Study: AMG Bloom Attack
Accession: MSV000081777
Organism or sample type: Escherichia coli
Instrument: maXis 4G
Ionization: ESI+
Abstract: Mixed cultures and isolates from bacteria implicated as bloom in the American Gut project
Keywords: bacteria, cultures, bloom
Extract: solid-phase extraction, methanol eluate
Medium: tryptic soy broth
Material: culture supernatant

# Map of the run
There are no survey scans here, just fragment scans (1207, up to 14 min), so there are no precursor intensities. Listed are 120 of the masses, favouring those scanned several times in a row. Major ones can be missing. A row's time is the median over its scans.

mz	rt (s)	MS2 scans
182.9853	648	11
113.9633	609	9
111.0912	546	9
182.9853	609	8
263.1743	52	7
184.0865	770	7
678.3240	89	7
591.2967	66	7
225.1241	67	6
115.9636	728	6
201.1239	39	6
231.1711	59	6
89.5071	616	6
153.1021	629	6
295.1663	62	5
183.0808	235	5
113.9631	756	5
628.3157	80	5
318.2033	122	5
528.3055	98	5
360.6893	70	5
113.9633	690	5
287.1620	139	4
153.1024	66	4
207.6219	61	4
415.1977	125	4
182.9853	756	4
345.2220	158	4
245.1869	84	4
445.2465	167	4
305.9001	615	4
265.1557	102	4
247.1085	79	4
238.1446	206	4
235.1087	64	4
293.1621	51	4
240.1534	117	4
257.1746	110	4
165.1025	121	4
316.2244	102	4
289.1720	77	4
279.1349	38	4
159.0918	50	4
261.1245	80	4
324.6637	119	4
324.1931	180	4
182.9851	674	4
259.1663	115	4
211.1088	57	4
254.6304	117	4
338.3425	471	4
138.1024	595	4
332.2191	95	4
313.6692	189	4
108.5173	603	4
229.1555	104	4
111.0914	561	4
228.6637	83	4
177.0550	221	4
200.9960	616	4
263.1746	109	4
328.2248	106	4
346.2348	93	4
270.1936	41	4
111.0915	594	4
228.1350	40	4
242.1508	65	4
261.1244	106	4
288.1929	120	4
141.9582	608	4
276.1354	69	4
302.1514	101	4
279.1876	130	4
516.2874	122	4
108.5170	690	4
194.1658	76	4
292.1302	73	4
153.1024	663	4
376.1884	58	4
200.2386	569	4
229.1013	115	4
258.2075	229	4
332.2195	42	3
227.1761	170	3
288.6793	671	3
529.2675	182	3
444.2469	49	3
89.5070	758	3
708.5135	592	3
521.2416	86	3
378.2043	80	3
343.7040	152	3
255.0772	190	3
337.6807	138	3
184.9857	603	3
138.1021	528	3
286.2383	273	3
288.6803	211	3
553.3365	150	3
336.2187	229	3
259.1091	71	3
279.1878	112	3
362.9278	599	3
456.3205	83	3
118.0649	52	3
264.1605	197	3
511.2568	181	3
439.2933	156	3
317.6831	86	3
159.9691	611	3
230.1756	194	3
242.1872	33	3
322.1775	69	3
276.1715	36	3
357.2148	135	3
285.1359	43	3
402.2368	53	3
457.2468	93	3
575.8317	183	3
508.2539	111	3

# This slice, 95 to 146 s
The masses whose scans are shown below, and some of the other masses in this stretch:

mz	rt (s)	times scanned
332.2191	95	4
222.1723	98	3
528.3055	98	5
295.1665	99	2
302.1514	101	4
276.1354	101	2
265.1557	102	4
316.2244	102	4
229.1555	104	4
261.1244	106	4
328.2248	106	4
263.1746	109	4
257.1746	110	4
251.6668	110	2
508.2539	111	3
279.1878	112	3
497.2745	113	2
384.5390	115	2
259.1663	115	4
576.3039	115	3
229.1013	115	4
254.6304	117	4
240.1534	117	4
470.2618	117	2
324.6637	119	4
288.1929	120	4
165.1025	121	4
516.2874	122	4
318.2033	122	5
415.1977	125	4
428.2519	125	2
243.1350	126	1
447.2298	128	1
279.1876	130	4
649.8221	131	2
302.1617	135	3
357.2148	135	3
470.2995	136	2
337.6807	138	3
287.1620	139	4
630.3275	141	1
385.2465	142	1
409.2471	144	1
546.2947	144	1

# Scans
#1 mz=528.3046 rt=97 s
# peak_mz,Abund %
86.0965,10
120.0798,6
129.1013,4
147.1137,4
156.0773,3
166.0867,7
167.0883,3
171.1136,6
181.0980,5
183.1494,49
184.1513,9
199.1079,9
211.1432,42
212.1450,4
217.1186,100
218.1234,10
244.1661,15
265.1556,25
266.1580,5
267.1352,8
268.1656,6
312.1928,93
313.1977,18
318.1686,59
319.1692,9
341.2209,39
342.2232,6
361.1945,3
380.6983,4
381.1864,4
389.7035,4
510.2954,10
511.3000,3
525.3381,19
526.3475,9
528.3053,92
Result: Likely formula C24H41N5O8 ([M+H]+, ion C24H42N5O8+). (p = 0.99).
Annotated peaks:
- 86.0965: C5H12N+
- 120.0798: C8H10N+
- 129.1013: C6H13N2O+
- 147.1137: C6H15N2O2+
- 166.0867: C9H12NO2+
- 171.1136: C8H15N2O2+
- 181.0980: C9H13N2O2+
- 183.1494: C10H19N2O+
- 199.1079: C9H15N2O3+
- 211.1432: C11H19N2O2+
- 217.1186: C9H17N2O4+
- 244.1661: C11H22N3O3+
- 265.1556: C14H21N2O3+
- 267.1352: C13H19N2O4+
- 268.1656: C13H22N3O3+
- 312.1928: C15H26N3O4+
- 510.2954: C24H40N5O7+ loss of H2O
- 528.3053: C24H42N5O8+ precursor
Structure candidates for C24H41N5O8 [M+H]+, most likely first:
- CCC(C)C(NC(=O)C1CCCN1)C(=O)NC(C(=O)N1CCCC1C(=O)NC(C(=O)O)C(C)O)C(C)O (in silico) (8%)
- CC(C)CC(NC(=O)C1CCCN1)C(=O)NC(C(=O)N1CCCC1C(=O)NC(C(=O)O)C(C)O)C(C)O (in silico) (5%)
- something else (87%)

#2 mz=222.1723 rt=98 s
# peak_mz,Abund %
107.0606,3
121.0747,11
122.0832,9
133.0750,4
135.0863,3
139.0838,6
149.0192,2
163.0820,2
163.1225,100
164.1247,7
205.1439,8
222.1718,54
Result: Likely formula C11H19N5 ([M+H]+, ion C11H20N5+). (p = 0.98).
Annotated peaks:
- 121.0747: C7H9N2+ loss of C4H11N3
- 133.0750: C8H9N2+ loss of C3H11N3
- 163.1225: C10H15N2+ loss of CH5N3
- 205.1439: C11H17N4+ loss of NH3
- 222.1718: C11H20N5+ precursor

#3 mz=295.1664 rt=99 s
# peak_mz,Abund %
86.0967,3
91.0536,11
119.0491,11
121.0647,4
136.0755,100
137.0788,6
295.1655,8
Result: Putatively H-Tyr-Leu-OH (C15H22N2O4, [M+H]+): CC(C)CC(NC(=O)C(N)Cc1ccc(O)cc1)C(=O)O The isomer H-Tyr-Ile-OH (CCC(C)C(NC(=O)C(N)Cc1ccc(O)cc1)C(=O)O) fits about as well.
Annotated peaks:
- 86.0967: C5H12N+
- 91.0536: C7H7+
- 119.0491: C8H7O+ loss of C7H16N2O3
- 121.0647: C8H9O+ loss of C7H14N2O3
- 136.0755: C8H10NO+ loss of C7H13NO3
- 295.1655: C15H23N2O4+ precursor

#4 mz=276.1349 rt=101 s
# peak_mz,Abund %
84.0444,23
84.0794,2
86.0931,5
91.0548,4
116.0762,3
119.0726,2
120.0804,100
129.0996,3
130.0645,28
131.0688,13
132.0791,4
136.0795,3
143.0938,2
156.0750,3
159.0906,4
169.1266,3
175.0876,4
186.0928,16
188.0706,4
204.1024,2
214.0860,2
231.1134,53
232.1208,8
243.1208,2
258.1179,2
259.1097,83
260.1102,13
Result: The ion is C14H18N3O3+. (p = 1.00). Class: Carboxylic acids and derivatives.
Annotated peaks:
- 84.0444: C4H6NO+ loss of C10H12N2O2
- 91.0548: C7H7+ loss of C7H11N3O3
- 120.0804: C8H10N+ loss of C6H8N2O3
- 130.0645: C9H8N+ loss of C5H10N2O3
- 159.0906: C10H11N2+ loss of C4H7NO3
- 186.0928: C12H12NO+ loss of C2H6N2O2
- 188.0706: C11H10NO2+ loss of C3H8N2O
- 231.1134: C13H15N2O2+ loss of CH3NO
- 259.1097: C14H15N2O3+ loss of NH3

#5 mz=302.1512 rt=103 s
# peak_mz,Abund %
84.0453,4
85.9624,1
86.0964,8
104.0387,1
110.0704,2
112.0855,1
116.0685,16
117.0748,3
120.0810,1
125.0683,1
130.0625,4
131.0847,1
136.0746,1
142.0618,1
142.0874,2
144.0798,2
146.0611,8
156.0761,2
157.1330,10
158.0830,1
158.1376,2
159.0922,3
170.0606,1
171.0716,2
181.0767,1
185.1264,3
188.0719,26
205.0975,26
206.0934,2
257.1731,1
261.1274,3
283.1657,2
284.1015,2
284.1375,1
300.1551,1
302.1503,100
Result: Likely formula C16H19N3O3 ([M+H]+, ion C16H20N3O3+). (p = 0.92).
Annotated peaks:
- 84.0453: C4H6NO+
- 86.0964: C5H12N+
- 110.0704: C5H8N3+ loss of C11H12O3
- 112.0855: C5H10N3+ loss of C11H10O3
- 120.0810: C8H10N+ loss of C8H10N2O3
- 131.0847: C10H11+ loss of C6H9N3O3
- 136.0746: C8H10NO+ loss of C8H10N2O2
- 142.0618: C5H8N3O2+ loss of C11H12O
- 142.0874: C7H12NO2+ loss of C9H8N2O
- 144.0798: C10H10N+ loss of C6H10N2O3
- 146.0611: C9H8NO+ loss of C7H12N2O2
- 156.0761: C6H10N3O2+ loss of C10H10O
- 159.0922: C10H11N2+ loss of C6H9NO3
- 170.0606: C11H8NO+ loss of C5H12N2O2
- 181.0767: C12H9N2+ loss of C4H11NO3
- 188.0719: C11H10NO2+ loss of C5H10N2O
- 205.0975: C11H13N2O2+ loss of C5H7NO
- 206.0934: C10H12N3O2+ loss of C6H8O
- 284.1375: C16H18N3O2+ loss of H2O
- 302.1503: C16H20N3O3+ precursor
Structure candidates for C16H19N3O3 [M+H]+, most likely first:
- prolyltryptophan, O=C(O)C(Cc1c[nH]c2ccccc12)NC(=O)C1CCCN1 (41%)
- something else (59%)

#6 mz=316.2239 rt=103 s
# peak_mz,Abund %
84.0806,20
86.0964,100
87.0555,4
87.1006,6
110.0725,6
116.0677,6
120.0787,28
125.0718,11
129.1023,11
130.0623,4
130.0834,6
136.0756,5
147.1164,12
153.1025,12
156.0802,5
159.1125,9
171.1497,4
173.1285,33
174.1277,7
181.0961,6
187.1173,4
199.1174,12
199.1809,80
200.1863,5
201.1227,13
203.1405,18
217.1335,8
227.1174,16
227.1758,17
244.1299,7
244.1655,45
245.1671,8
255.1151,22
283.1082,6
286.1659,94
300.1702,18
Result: Likely formula C15H29N3O4 ([M+H]+, ion C15H30N3O4+). (p = 0.97).
Annotated peaks:
- 84.0806: C5H10N+
- 86.0964: C5H12N+
- 125.0718: C6H9N2O+ loss of C9H21NO3
- 129.1023: C6H13N2O+ loss of C9H17NO3
- 136.0756: C8H10NO+
- 147.1164: C11H15+
- 153.1025: C8H13N2O+ loss of C7H17NO3
- 156.0802: C11H10N+
- 159.1125: C7H15N2O2+ loss of C8H15NO2
- 173.1285: C8H17N2O2+ loss of C7H13NO2
- 174.1277: C12H16N+
- 199.1809: C11H23N2O+ loss of C4H7NO3
- 201.1227: C9H17N2O3+ loss of C6H13NO
- 203.1405: C9H19N2O3+ loss of C6H11NO
- 217.1335: C13H17N2O+
- 227.1758: C12H23N2O2+ loss of C3H7NO2
- 244.1299: C10H18N3O4+ loss of C5H12
- 244.1655: C11H22N3O3+ loss of C4H8O

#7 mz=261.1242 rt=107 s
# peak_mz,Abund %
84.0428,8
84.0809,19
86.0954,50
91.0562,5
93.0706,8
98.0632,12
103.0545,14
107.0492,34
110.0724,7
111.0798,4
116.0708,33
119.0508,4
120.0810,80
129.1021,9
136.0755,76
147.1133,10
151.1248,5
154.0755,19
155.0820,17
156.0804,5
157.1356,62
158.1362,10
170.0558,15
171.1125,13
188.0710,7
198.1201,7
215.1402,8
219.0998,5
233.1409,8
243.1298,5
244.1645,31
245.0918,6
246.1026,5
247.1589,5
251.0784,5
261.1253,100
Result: cyclo(tyrosyl-prolyl), O=C1NC(Cc2ccc(O)cc2)C(=O)N2CCCC12 or a close isomer (C14H16N2O3, [M+H]+). (p = 0.90).
Annotated peaks:
- 84.0428: C4H6NO+ loss of C10H11NO2
- 84.0809: C5H10N+ loss of C9H7NO3
- 86.0954: C5H12N+ loss of C9H5NO3
- 93.0706: C7H9+ loss of C7H8N2O3
- 103.0545: C8H7+ loss of C6H10N2O3
- 107.0492: C7H7O+ loss of C7H10N2O2
- 111.0798: C7H11O+ loss of C7H6N2O2
- 116.0708: C5H10NO2+ loss of C9H7NO
- 119.0508: C8H7O+ loss of C6H10N2O2
- 120.0810: C8H10N+ loss of C6H7NO3
- 129.1021: C6H13N2O+ loss of C8H4O2
- 136.0755: C8H10NO+ loss of C6H7NO2
- 155.0820: C7H11N2O2+ loss of C7H6O
- 188.0710: C11H10NO2+ loss of C3H7NO
- 219.0998: C13H15O3+ loss of CH2N2
- 245.0918: C13H13N2O3+ loss of CH4
- 261.1253: C14H17N2O3+ precursor
Structure candidates for C14H16N2O3 [M+H]+, most likely first:
- cyclo(tyrosyl-prolyl), O=C1NC(Cc2ccc(O)cc2)C(=O)N2CCCC12 (49%)
- O=C1NC2CCCN(C2=O)C1Cc1ccc(O)cc1 (4%)
- something else (47%)

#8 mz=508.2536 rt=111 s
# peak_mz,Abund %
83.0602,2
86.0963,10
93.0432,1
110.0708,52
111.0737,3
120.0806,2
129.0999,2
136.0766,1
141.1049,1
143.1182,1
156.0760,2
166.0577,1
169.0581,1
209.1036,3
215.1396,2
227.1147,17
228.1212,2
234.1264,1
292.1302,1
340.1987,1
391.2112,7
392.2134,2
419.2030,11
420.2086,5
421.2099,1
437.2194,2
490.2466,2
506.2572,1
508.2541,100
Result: Likely formula C22H33N7O7 ([M+H]+, ion C22H34N7O7+). (p = 0.92).
Annotated peaks:
- 83.0602: C4H7N2+
- 86.0963: C5H12N+
- 110.0708: C5H8N3+
- 156.0760: C6H10N3O2+
- 215.1396: C10H19N2O3+
- 391.2112: C18H27N6O4+ loss of C4H7NO3
- 419.2030: C19H27N6O5+ loss of C3H7NO2
- 508.2541: C22H34N7O7+ precursor
Structure candidates for C22H33N7O7 [M+H]+, most likely first:
- CCC(C)C(NC(=O)CNC(=O)C1CCC(=O)N1)C(=O)NC(Cc1cnc[nH]1)C(=O)NC(C)C(=O)O (in silico) (21%)
- something else (79%)

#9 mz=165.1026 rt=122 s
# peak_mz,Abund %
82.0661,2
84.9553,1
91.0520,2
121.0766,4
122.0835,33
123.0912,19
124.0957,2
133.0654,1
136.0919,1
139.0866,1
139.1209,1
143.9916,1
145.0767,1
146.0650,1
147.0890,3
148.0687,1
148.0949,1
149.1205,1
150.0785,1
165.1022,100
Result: Likely formula C9H12N2O ([M+H]+, ion C9H13N2O+). (p = 0.97).
Annotated peaks:
- 82.0661: C5H8N+ loss of C4H5NO
- 121.0766: C7H9N2+ loss of C2H4O
- 123.0912: C7H11N2+ loss of C2H2O
- 165.1022: C9H13N2O+ precursor

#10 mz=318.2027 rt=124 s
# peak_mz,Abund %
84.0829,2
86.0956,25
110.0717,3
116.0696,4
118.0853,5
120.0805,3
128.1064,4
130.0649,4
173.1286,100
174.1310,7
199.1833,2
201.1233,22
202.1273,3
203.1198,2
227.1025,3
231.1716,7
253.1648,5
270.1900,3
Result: Likely formula C14H27N3O5 ([M+H]+, ion C14H28N3O5+). (p = 0.98).
Annotated peaks:
- 86.0956: C5H12N+
- 118.0853: C5H12NO2+
- 130.0649: C9H8N+
- 173.1286: C8H17N2O2+ loss of C6H11NO3
- 201.1233: C9H17N2O3+ loss of C5H11NO2
- 231.1716: C11H23N2O3+ loss of C3H5NO2
Structure candidates for C14H27N3O5 [M+H]+, most likely first:
- Ser-Leu-Val, CC(C)CC(NC(=O)C(N)CO)C(=O)NC(C(=O)O)C(C)C (19%)
- Ser-Ile-Val, CCC(C)C(NC(=O)C(N)CO)C(=O)NC(C(=O)O)C(C)C (11%)
- something else (70%)

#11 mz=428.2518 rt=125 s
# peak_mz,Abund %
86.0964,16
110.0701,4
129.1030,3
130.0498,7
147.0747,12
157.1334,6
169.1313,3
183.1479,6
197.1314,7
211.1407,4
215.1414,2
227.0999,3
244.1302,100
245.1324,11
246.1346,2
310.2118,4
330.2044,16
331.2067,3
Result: Likely formula C19H33N5O6 ([M+H]+, ion C19H34N5O6+). (p = 0.99).
Annotated peaks:
- 86.0964: C5H12N+
- 110.0701: C5H8N3+
- 130.0498: C5H8NO3+
- 157.1334: C8H17N2O+
- 197.1314: C15H17+
- 244.1302: C10H18N3O4+ loss of C9H16N2O2
- 330.2044: C15H28N3O5+ loss of C4H6N2O
Structure candidates for C19H33N5O6 [M+H]+, most likely first:
- CCC(C)C(NC(=O)C(C)N)C(=O)N1CCCC1C(=O)NC(CCC(N)=O)C(=O)O (in silico) (8%)
- CC(C)CC(NC(=O)C(C)N)C(=O)N1CCCC1C(=O)NC(CCC(N)=O)C(=O)O (in silico) (5%)
- something else (87%)

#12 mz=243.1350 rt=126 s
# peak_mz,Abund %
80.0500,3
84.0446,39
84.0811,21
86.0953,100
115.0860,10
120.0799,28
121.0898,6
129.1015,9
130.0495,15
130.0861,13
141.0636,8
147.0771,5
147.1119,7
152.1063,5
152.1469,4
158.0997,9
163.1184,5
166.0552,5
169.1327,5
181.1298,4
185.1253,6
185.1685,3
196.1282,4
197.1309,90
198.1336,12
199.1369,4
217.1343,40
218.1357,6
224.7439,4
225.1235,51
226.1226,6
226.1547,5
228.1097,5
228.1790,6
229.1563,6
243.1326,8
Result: Likely formula C11H18N2O4 ([M+H]+, ion C11H19N2O4+). (p = 0.96). Class: Carboxylic acids and derivatives.
Annotated peaks:
- 84.0446: C4H6NO+ loss of C7H13NO3
- 84.0811: C5H10N+ loss of C6H9NO4
- 86.0953: C5H12N+ loss of C6H7NO4
- 115.0860: C5H11N2O+ loss of C6H8O3
- 120.0799: C8H10N+ loss of C3H9NO4
- 129.1015: C6H13N2O+ loss of C5H6O3
- 130.0495: C5H8NO3+ loss of C6H11NO
- 130.0861: C6H12NO2+ loss of C5H7NO2
- 147.0771: C5H11N2O3+ loss of C6H8O
- 147.1119: C6H15N2O2+ loss of C5H4O2
- 152.1063: C9H14NO+ loss of C2H5NO3
- 169.1327: C9H17N2O+ loss of C2H2O3
- 225.1235: C11H17N2O3+ loss of H2O
- 243.1326: C11H19N2O4+ precursor
Structure candidates for C11H18N2O4 [M+H]+, most likely first:
- CC(C)CC1NC(=O)C(CCC(=O)O)NC1=O (38%)
- Pyroglutamylleucine, CC(C)CC(NC(=O)C1CCC(=O)N1)C(=O)O (6%)
- 3-(5-butan-2-yl-3,6-dioxopiperazin-2-yl)propanoic acid, CCC(C)C1NC(=O)C(CCC(=O)O)NC1=O (6%)
- something else (50%)

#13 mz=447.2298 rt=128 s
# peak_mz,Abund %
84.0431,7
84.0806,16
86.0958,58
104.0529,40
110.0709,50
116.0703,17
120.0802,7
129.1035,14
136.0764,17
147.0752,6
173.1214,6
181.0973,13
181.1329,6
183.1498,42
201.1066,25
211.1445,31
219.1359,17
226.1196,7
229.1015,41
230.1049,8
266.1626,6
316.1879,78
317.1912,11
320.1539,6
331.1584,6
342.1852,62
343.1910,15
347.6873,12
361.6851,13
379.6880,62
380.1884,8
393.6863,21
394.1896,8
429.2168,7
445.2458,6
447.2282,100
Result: Likely formula C19H34N4O6S ([M+H]+, ion C19H35N4O6S+). (p = 0.98).
Annotated peaks:
- 84.0806: C5H10N+
- 86.0958: C5H12N+
- 104.0529: C4H10NS+
- 110.0709: C5H8N3+
- 116.0703: C5H10NO2+
- 120.0802: C8H10N+
- 129.1035: C6H13N2O+
- 136.0764: C8H10NO+
- 147.0752: C5H11N2O3+
- 181.0973: C9H13N2O2+
- 181.1329: C10H17N2O+
- 183.1498: C10H19N2O+
- 201.1066: C9H17N2OS+
- 211.1445: C11H19N2O2+
- 226.1196: C10H16N3O3+
- 316.1879: C14H26N3O5+ loss of C5H9NOS
- 320.1539: C14H26NO5S+ loss of C5H9N3O
- 342.1852: C16H28N3O3S+ loss of C3H7NO3
- 429.2168: C19H33N4O5S+ loss of H2O
- 447.2282: C19H35N4O6S+ precursor
Structure candidates for C19H34N4O6S [M+H]+, most likely first:
- CSCCC(N)C(=O)N1CCCC1C(=O)NC(CC(C)C)C(=O)NC(CO)C(=O)O (in silico) (8%)
- CCC(C)C(NC(=O)C1CCCN1C(=O)C(N)CCSC)C(=O)NC(CO)C(=O)O (in silico) (7%)
- something else (85%)

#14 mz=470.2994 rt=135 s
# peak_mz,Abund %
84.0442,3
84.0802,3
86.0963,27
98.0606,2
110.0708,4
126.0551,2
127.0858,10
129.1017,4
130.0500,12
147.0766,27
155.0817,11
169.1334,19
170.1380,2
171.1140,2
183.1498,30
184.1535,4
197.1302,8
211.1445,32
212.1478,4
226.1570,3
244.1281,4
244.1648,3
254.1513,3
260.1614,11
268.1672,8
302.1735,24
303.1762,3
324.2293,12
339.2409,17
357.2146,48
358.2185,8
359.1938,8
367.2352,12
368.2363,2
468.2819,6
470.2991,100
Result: Likely formula C22H39N5O6 ([M+H]+, ion C22H40N5O6+). (p = 0.96).
Annotated peaks:
- 84.0442: C4H6NO+
- 84.0802: C5H10N+
- 86.0963: C5H12N+
- 98.0606: C5H8NO+
- 110.0708: C5H8N3+
- 126.0551: C6H8NO2+
- 127.0858: C6H11N2O+
- 129.1017: C6H13N2O+
- 130.0500: C5H8NO3+
- 147.0766: C5H11N2O3+
- 155.0817: C7H11N2O2+
- 169.1334: C9H17N2O+
- 171.1140: C8H15N2O2+
- 183.1498: C10H19N2O+
- 197.1302: C10H17N2O2+
- 211.1445: C11H19N2O2+
- 244.1281: C10H18N3O4+
- 244.1648: C11H22N3O3+
- 254.1513: C12H20N3O3+
- 260.1614: C11H22N3O4+
- 268.1672: C13H22N3O3+
- 302.1735: C13H24N3O5+ loss of C9H16N2O
- 324.2293: C17H30N3O3+ loss of C5H10N2O3
- 339.2409: C17H31N4O3+ loss of C5H9NO3
- 367.2352: C18H31N4O4+ loss of C4H9NO2
- 470.2991: C22H40N5O6+ precursor

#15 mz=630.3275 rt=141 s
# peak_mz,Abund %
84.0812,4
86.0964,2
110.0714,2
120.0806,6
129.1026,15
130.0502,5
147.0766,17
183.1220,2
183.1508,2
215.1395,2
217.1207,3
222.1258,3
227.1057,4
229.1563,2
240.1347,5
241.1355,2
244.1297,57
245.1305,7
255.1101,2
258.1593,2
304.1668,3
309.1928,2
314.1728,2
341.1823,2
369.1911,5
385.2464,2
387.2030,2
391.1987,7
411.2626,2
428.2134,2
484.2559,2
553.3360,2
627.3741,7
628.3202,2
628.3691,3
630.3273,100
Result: Likely formula C30H43N7O8 ([M+H]+, ion C30H44N7O8+). (p = 0.93).
Annotated peaks:
- 84.0812: C5H10N+
- 120.0806: C8H10N+
- 129.1026: C6H13N2O+
- 130.0502: C5H8NO3+
- 147.0766: C5H11N2O3+
- 240.1347: C11H18N3O3+
- 341.1823: C15H25N4O5+
- 630.3273: C30H44N7O8+ precursor
Structure candidates for C30H43N7O8 [M+H]+, most likely first:
- NCCCCC(NC(=O)C1CCC(=O)N1)C(=O)NC(Cc1ccccc1)C(=O)N1CCCC1C(=O)NC(CCC(N)=O)C(=O)O (in silico) (23%)
- something else (77%)

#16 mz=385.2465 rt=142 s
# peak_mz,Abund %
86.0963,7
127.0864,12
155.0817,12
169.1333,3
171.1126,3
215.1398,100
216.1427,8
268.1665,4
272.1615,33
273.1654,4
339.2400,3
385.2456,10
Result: Likely formula C18H32N4O5 ([M+H]+, ion C18H33N4O5+). (p = 1.00).
Annotated peaks:
- 86.0963: C5H12N+
- 127.0864: C6H11N2O+
- 155.0817: C7H11N2O2+
- 215.1398: C10H19N2O3+ loss of C8H14N2O2
- 268.1665: C13H22N3O3+ loss of C5H11NO2
- 272.1615: C12H22N3O4+ loss of C6H11NO
- 385.2456: C18H33N4O5+ precursor
Structure candidates for C18H32N4O5 [M+H]+, most likely first:
- CCC(C)C(N)C(=O)NCC(=O)N1CCCC1C(=O)NC(C(=O)O)C(C)C (in silico) (11%)
- CC(C)CC(N)C(=O)NCC(=O)N1CCCC1C(=O)NC(C(=O)O)C(C)C (in silico) (11%)
- something else (78%)

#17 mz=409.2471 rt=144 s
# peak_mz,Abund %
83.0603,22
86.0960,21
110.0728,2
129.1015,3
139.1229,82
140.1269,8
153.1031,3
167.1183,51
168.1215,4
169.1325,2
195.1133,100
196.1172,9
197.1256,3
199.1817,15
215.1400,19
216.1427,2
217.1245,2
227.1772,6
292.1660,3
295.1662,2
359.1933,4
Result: Likely formula C20H32N4O5 ([M+H]+, ion C20H33N4O5+). (p = 0.98).
Annotated peaks:
- 83.0603: C4H7N2+
- 86.0960: C5H12N+
- 139.1229: C8H15N2+
- 167.1183: C9H15N2O+
- 195.1133: C10H15N2O2+
- 199.1817: C11H23N2O+
- 215.1400: C10H19N2O3+ loss of C10H14N2O2
Structure candidates for C20H32N4O5 [M+H]+, most likely first:
- CC(C)C(NC(=O)C1CCCN1C(=O)C1CCCN1C(=O)C1CCCN1)C(=O)O (in silico) (7%)
- CC(C)C(NC(=O)C1CCCN1C(=O)C1CCCN1)C(=O)N1CCCC1C(=O)O (in silico) (5%)
- something else (88%)

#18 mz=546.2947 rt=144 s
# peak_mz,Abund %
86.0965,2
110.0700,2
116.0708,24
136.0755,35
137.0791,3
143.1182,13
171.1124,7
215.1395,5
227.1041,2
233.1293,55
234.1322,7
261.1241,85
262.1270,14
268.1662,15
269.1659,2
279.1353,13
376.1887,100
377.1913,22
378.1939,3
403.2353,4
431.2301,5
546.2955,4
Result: Likely formula C27H39N5O7 ([M+H]+, ion C27H40N5O7+). (p = 1.00). Class: Polypeptides.
Annotated peaks:
- 116.0708: C5H10NO2+
- 136.0755: C8H10NO+
- 143.1182: C7H15N2O+
- 171.1124: C8H15N2O2+
- 215.1395: C10H19N2O3+
- 233.1293: C13H17N2O2+
- 261.1241: C14H17N2O3+
- 268.1662: C13H22N3O3+
- 431.2301: C22H31N4O5+ loss of C5H9NO2
- 546.2955: C27H40N5O7+ precursor
Structure candidates for C27H39N5O7 [M+H]+, most likely first:
- CC(N)C(=O)NC(C(=O)N1CCCC1C(=O)NC(Cc1ccc(O)cc1)C(=O)N1CCCC1C(=O)O)C(C)C (9%)
- CCC(C)C(NC(=O)CN)C(=O)N1CCCC1C(=O)NC(Cc1ccc(O)cc1)C(=O)N1CCCC1C(=O)O (in silico) (3%)
- something else (88%)

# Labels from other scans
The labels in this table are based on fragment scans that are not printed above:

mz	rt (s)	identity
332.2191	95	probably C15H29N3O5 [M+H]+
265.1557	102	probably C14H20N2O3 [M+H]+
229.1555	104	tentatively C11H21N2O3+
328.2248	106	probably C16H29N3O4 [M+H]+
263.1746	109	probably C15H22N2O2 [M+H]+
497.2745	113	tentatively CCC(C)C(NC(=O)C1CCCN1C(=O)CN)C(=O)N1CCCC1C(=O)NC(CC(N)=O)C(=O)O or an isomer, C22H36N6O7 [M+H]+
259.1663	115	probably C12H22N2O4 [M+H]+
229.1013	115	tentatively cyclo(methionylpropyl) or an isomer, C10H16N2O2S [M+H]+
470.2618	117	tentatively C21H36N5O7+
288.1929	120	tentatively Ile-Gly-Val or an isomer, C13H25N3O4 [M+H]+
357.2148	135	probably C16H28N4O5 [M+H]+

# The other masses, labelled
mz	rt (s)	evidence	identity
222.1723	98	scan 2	probably C11H19N5 [M+H]+
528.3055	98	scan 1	probably C24H41N5O8 [M+H]+
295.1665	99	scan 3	putatively H-Tyr-Leu-OH or an isomer, C15H22N2O4 [M+H]+
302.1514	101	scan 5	probably C16H19N3O3 [M+H]+
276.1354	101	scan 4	C14H18N3O3+
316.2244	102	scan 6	probably C15H29N3O4 [M+H]+
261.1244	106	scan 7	cyclo(tyrosyl-prolyl) or an isomer, C14H16N2O3 [M+H]+
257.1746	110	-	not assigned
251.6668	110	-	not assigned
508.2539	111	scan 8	probably C22H33N7O7 [M+H]+
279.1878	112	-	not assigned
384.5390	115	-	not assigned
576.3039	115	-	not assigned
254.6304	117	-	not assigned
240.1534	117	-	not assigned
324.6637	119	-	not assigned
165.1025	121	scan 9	probably C9H12N2O [M+H]+
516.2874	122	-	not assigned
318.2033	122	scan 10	probably C14H27N3O5 [M+H]+
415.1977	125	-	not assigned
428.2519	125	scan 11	probably C19H33N5O6 [M+H]+
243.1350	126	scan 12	probably C11H18N2O4 [M+H]+
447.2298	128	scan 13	probably C19H34N4O6S [M+H]+
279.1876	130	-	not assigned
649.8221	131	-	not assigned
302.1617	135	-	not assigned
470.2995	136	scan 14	probably C22H39N5O6 [M+H]+
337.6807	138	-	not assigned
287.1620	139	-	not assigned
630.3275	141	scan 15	probably C30H43N7O8 [M+H]+
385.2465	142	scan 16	probably C18H32N4O5 [M+H]+
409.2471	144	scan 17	probably C20H32N4O5 [M+H]+
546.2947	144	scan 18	probably C27H39N5O7 [M+H]+